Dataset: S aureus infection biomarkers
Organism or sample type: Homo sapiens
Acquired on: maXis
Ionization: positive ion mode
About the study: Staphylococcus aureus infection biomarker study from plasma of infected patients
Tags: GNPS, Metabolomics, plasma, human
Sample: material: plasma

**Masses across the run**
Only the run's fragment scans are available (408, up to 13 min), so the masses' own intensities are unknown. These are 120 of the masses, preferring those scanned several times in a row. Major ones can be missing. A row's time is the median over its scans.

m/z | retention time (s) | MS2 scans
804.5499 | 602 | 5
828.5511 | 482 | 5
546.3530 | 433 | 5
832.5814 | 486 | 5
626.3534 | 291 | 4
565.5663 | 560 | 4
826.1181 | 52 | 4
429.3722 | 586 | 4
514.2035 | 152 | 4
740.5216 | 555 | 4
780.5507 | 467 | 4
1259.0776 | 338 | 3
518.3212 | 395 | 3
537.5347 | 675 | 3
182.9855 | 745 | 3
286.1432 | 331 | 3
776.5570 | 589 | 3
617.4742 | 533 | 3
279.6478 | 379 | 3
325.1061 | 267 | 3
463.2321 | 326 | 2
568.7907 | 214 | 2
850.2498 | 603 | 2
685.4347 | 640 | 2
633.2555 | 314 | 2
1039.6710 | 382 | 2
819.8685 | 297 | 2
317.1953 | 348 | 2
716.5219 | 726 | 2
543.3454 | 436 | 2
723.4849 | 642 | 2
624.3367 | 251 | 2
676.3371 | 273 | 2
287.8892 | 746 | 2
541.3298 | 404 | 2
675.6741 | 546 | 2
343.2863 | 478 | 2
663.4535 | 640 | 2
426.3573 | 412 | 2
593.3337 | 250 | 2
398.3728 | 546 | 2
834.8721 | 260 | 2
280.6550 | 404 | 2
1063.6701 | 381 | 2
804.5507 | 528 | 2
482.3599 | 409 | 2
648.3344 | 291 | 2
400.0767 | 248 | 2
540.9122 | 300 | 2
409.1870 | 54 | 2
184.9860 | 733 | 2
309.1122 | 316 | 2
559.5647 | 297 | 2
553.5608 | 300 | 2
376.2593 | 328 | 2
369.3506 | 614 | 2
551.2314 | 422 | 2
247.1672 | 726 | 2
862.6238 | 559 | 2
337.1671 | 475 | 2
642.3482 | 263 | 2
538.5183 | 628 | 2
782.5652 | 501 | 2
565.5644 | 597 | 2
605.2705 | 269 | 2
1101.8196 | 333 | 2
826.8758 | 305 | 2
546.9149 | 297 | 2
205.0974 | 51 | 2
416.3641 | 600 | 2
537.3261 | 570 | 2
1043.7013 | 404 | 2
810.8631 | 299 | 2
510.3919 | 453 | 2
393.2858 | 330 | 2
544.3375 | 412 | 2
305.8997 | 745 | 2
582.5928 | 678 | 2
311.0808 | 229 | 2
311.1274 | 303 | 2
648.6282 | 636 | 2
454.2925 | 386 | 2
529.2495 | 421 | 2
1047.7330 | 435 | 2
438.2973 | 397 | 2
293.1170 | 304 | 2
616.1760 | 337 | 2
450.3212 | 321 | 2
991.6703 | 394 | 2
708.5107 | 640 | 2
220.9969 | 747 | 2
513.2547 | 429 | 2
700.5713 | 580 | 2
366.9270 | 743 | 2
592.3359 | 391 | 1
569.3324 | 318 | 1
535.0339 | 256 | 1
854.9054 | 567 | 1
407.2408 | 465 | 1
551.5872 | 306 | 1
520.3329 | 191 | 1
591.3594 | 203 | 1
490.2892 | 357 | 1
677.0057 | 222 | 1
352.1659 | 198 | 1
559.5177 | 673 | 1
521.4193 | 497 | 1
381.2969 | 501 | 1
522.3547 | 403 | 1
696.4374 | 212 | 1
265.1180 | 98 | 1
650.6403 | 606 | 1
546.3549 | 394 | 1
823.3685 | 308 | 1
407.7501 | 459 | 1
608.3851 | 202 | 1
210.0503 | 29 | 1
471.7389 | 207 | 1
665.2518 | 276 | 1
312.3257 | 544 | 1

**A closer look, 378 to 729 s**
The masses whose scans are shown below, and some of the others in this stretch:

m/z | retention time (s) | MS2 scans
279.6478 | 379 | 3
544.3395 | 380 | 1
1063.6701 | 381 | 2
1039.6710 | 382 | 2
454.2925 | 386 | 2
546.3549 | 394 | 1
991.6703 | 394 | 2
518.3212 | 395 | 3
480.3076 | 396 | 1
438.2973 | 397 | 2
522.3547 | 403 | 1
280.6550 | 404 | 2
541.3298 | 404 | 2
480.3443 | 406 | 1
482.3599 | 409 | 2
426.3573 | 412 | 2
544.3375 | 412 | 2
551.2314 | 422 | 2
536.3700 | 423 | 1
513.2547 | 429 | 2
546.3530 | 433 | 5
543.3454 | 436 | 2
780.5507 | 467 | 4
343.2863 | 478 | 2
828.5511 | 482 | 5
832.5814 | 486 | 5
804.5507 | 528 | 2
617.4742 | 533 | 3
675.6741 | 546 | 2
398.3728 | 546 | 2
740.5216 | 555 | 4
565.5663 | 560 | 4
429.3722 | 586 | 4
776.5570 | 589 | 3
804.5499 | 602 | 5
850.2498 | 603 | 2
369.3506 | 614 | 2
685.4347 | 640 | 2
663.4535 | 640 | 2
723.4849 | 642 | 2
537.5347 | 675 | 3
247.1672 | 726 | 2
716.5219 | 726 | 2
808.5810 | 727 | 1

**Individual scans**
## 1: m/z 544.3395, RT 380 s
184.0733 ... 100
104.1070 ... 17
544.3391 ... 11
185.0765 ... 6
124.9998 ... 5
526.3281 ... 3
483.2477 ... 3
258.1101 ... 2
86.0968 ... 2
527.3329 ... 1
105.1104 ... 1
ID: lysophosphatidylcholine; LPC 20:4; C28H50NO7P; [M+H]+. The chain is known only by its carbons and double bonds.
Annotated peaks:
  104.1070 C5H14NO+
  124.9998 C2H6O4P+
  184.0733 C5H15NO4P+
  544.3391 C28H51NO7P+ precursor

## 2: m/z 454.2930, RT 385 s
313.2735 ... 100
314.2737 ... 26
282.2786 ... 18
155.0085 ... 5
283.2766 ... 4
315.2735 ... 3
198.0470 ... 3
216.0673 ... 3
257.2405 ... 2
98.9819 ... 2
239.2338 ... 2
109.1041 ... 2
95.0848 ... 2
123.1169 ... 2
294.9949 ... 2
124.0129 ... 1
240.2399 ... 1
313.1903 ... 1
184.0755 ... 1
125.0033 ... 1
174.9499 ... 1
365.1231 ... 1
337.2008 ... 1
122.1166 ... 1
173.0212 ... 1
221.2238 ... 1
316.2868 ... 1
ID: Fragments are those of a lysophosphatidylethanolamine. Mass fits LPE 16:0, C21H44NO7P, as [M+H]+. Branching and the place of the chain on the backbone are not determined.
Annotated peaks:
  282.2786 C18H36NO+
  313.2735 C19H37O3+

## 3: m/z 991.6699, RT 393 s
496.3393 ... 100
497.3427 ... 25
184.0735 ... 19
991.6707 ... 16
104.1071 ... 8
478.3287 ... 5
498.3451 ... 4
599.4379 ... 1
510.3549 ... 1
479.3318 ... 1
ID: The ion is C48H101N2O14P2+. Likely class: Glycerophospholipids.
Annotated peaks:
  104.1071 C5H14NO+
  184.0735 C5H15NO4P+
  478.3287 C24H49NO6P+
  496.3393 C24H51NO7P+
  991.6707 C48H101N2O14P2+ precursor

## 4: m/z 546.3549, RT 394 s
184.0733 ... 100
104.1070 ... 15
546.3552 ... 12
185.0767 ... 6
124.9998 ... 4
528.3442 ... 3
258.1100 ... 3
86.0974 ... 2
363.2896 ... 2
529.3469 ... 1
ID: Fragments are those of a lysophosphatidylcholine. Mass fits LPC 20:3, C28H52NO7P, as [M+H]+.
Annotated peaks:
  104.1070 C5H14NO+
  124.9998 C2H6O4P+
  184.0733 C5H15NO4P+
  546.3552 C28H53NO7P+ precursor

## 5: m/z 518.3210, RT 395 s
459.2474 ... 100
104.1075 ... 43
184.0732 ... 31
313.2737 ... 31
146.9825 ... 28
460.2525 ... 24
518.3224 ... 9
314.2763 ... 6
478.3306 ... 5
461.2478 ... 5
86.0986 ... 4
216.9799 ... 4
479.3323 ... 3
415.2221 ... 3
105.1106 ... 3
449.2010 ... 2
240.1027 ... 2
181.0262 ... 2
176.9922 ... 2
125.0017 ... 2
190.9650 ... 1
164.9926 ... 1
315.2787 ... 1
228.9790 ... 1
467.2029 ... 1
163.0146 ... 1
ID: C24H50NO7P, [M+Na]+: LPC 16:0 or an isomer (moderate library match). Compound class: lysophosphatidylcholine.
Annotated peaks:
  104.1075 C5H14NO+
  146.9825 C2H5NaO4P+
  176.9922 C3H7NaO5P+
  313.2737 C19H37O3+
  415.2221 C19H37NaO6P+
  459.2474 C21H41NaO7P+
  518.3224 C24H50NNaO7P+ precursor

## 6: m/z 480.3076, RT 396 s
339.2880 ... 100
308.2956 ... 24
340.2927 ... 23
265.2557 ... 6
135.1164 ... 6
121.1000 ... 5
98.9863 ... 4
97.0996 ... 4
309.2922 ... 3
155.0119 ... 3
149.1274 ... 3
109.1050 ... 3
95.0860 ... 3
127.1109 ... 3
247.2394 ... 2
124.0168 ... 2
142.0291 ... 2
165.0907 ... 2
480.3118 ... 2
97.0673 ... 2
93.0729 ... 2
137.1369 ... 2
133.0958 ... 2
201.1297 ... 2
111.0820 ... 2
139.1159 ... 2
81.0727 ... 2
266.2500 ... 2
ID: Level 3: LPE 18:1 | C23H46NO7P | [M+H]+.
Annotated peaks:
  135.1164 C10H15+
  308.2956 C20H38NO+
  339.2880 C21H39O3+
  480.3118 C23H47NO7P+ precursor

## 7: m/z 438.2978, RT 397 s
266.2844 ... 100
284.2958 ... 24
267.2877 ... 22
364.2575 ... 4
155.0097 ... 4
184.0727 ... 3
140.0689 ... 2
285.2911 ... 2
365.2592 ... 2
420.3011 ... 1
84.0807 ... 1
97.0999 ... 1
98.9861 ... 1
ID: C21H44NO6P, [M+H]+: LPE O-16:1 or an isomer (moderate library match).
Annotated peaks:
  84.0807 C5H10N+
  155.0097 C3H8O5P+
  266.2844 C18H36N+
  284.2958 C18H38NO+

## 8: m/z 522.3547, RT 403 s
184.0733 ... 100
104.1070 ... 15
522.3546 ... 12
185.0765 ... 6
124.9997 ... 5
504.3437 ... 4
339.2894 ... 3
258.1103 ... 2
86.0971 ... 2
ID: LPC 18:1, C26H52NO7P, [M+H]+; lysophosphatidylcholine by its class-specific fragments.
Annotated peaks:
  104.1070 C5H14NO+
  124.9997 C2H6O4P+
  184.0733 C5H15NO4P+
  522.3546 C26H53NO7P+ precursor

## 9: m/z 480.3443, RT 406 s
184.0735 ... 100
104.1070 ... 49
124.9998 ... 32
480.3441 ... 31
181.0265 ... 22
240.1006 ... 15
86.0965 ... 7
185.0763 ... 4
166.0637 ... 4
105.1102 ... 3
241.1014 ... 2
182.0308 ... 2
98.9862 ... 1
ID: The ion is C24H51NO6P+.
Annotated peaks:
  86.0965 C5H12N+
  104.1070 C5H14NO+
  124.9998 C2H6O4P+
  181.0265 C5H10O5P+
  184.0735 C5H15NO4P+
  240.1006 C8H19NO5P+
  480.3441 C24H51NO6P+ precursor

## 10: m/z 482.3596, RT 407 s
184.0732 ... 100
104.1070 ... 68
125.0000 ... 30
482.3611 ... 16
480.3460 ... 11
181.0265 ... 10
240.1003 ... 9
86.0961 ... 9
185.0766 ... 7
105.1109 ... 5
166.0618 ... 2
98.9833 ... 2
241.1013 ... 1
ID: C24H52NO6P, seen as [M+H]+: LPC O-16:0. The spectrum gives chain length, not branching or attachment site.
Annotated peaks:
  86.0961 C5H12N+
  98.9833 H4O4P+
  104.1070 C5H14NO+
  125.0000 C2H6O4P+
  184.0732 C5H15NO4P+
  482.3611 C24H53NO6P+ precursor

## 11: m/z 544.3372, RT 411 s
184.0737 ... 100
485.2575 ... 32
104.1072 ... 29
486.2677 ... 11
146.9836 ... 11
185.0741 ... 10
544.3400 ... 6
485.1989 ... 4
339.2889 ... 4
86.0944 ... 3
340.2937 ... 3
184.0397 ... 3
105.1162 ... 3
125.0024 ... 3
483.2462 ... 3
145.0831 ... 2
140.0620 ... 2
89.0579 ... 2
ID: The ion is C26H52NNaO7P+. Likely class: Glycerophospholipids.
Annotated peaks:
  104.1072 C5H14NO+
  146.9836 C4H4O4P+
  339.2889 C21H39O3+
  544.3400 C26H52NNaO7P+ precursor

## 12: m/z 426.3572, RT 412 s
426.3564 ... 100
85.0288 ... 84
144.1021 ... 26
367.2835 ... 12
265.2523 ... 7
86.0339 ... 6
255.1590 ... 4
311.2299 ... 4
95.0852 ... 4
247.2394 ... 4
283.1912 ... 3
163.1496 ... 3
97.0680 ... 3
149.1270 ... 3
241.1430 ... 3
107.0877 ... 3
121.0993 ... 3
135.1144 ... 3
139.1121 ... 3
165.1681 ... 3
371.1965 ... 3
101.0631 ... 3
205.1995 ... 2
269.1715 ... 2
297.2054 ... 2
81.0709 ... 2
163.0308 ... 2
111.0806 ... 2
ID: CAR 18:1, C25H47NO4, [M+H]+; acylcarnitine by its class-specific fragments. Double-bond position and branching are not determined.
Annotated peaks:
  85.0288 C4H5O2+
  95.0852 C7H11+
  144.1021 C7H14NO2+
  255.1590 C14H23O4+
  265.2523 C18H33O+
  367.2835 C22H39O4+
  426.3564 C25H48NO4+ precursor

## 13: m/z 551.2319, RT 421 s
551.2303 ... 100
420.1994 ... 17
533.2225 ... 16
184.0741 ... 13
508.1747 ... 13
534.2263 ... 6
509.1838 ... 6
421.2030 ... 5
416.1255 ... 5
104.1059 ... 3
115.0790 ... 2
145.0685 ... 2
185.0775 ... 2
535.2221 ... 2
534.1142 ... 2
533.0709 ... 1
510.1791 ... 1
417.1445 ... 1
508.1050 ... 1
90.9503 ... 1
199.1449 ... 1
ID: Level 4: C30H27FN8O2 | [M+H]+.
Annotated peaks:
  199.1449 C10H19N2O2+
  417.1445 C25H17N6O+
  508.1747 C27H21FN8O2+•
  509.1838 C27H22FN8O2+
  533.2225 C30H26FN8O+
  551.2303 C30H28FN8O2+ precursor

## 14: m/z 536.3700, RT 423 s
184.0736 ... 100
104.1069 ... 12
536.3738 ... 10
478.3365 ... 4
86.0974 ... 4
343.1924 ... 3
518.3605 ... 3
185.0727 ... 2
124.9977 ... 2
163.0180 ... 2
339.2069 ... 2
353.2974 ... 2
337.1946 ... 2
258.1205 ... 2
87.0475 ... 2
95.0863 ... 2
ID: [M+H]+ of LPC 19:1, C27H54NO7P (rule-based lipid annotation). Double-bond position and branching are not determined.
Annotated peaks:
  104.1069 C5H14NO+
  184.0736 C5H15NO4P+
  536.3738 C27H55NO7P+ precursor

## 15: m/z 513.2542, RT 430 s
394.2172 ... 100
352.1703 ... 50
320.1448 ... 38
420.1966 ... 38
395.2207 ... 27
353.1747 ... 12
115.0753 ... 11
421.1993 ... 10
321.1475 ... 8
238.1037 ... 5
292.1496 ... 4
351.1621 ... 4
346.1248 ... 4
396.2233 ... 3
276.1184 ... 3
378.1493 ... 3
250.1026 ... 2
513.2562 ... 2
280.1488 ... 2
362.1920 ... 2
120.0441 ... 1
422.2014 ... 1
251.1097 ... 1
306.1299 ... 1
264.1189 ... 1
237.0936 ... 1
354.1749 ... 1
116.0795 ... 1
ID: Likely formula C32H33FN2O3 ([M+H]+, ion C32H34FN2O3+). Likely class: Pyrroles.
Annotated peaks:
  115.0753 C6H11O2+
  238.1037 C16H13FN+
  292.1496 C20H19FN+
  513.2562 C32H34FN2O3+ precursor
Structure candidates for C32H33FN2O3 [M+H]+, most likely first:
  COC(=O)CCCCn1c(-c2ccc(F)cc2)c(-c2ccccc2)c(C(=O)Nc2ccccc2)c1C(C)C (in silico) (0.22)
  other (0.78)

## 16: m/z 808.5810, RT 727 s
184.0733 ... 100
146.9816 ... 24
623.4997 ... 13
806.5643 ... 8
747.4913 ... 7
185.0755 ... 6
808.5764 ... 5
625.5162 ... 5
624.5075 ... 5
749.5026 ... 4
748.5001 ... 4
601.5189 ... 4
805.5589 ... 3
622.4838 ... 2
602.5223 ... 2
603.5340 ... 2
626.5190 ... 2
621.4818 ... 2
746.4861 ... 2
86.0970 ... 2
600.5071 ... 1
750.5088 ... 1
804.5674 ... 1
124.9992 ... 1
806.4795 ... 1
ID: Tentatively the lipid PC 38:5 (C46H82NO8P, [M+H]+).
Annotated peaks:
  184.0733 C5H15NO4P+
  623.4997 C34H72O7P+
  808.5764 C46H83NO8P+ precursor

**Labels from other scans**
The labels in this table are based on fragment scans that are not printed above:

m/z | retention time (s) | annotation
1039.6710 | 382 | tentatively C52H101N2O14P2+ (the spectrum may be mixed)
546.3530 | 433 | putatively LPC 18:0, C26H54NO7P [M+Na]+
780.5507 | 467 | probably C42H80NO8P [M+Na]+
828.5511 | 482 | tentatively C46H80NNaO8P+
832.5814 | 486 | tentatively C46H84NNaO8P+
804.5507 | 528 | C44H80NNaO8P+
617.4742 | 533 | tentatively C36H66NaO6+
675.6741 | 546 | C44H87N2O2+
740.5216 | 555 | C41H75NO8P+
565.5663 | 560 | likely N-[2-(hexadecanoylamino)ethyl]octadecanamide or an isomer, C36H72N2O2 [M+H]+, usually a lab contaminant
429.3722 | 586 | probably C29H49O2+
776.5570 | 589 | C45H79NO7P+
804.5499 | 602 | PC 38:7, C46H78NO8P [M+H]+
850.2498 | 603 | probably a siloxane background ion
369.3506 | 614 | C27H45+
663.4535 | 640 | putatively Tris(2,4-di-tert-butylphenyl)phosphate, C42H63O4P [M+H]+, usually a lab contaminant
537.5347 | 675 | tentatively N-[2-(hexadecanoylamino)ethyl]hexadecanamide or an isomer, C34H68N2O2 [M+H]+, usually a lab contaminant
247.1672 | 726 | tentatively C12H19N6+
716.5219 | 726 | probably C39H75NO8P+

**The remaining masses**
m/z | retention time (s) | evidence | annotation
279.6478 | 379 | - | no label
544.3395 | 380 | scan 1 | LPC 20:4, C28H50NO7P [M+H]+
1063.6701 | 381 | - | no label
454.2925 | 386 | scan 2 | LPE 16:0, C21H44NO7P [M+H]+
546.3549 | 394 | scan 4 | LPC 20:3, C28H52NO7P [M+H]+
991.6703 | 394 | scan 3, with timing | probably [2M+H]+ of the molecule that gives 518.3212 (tentatively LPC 16:0 or an isomer)
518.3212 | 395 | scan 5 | tentatively LPC 16:0 or an isomer, C24H50NO7P [M+Na]+
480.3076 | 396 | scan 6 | LPE 18:1, C23H46NO7P [M+H]+
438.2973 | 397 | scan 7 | tentatively LPE O-16:1 or an isomer, C21H44NO6P [M+H]+
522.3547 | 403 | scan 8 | LPC 18:1, C26H52NO7P [M+H]+
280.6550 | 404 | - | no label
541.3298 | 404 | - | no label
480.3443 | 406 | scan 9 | C24H51NO6P+
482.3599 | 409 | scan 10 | putatively LPC O-16:0, C24H52NO6P [M+H]+
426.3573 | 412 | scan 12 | CAR 18:1, C25H47NO4 [M+H]+
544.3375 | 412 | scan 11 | C26H52NNaO7P+
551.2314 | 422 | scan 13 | probably C30H27FN8O2 [M+H]+
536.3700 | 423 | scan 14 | LPC 19:1, C27H54NO7P [M+H]+
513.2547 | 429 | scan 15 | probably C32H33FN2O3 [M+H]+
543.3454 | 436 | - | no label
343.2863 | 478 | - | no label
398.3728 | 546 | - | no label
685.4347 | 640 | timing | probably [M+Na]+ of the molecule that gives 663.4535 (putatively Tris(2,4-di-tert-butylphenyl)phosphate), usually a lab contaminant
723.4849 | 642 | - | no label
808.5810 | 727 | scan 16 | tentatively PC 38:5, C46H82NO8P [M+H]+

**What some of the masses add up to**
- At 395 s, 2 masses probably come from one molecule, tentatively LPC 16:0 or an isomer (C24H50NO7P): 518.3212 [M+Na]+ and 991.6703 [2M+H]+.
- At 640 s, 2 masses probably come from one molecule, putatively Tris(2,4-di-tert-butylphenyl)phosphate (C42H63O4P), usually a lab contaminant: 663.4535 [M+H]+ and 685.4347 [M+Na]+.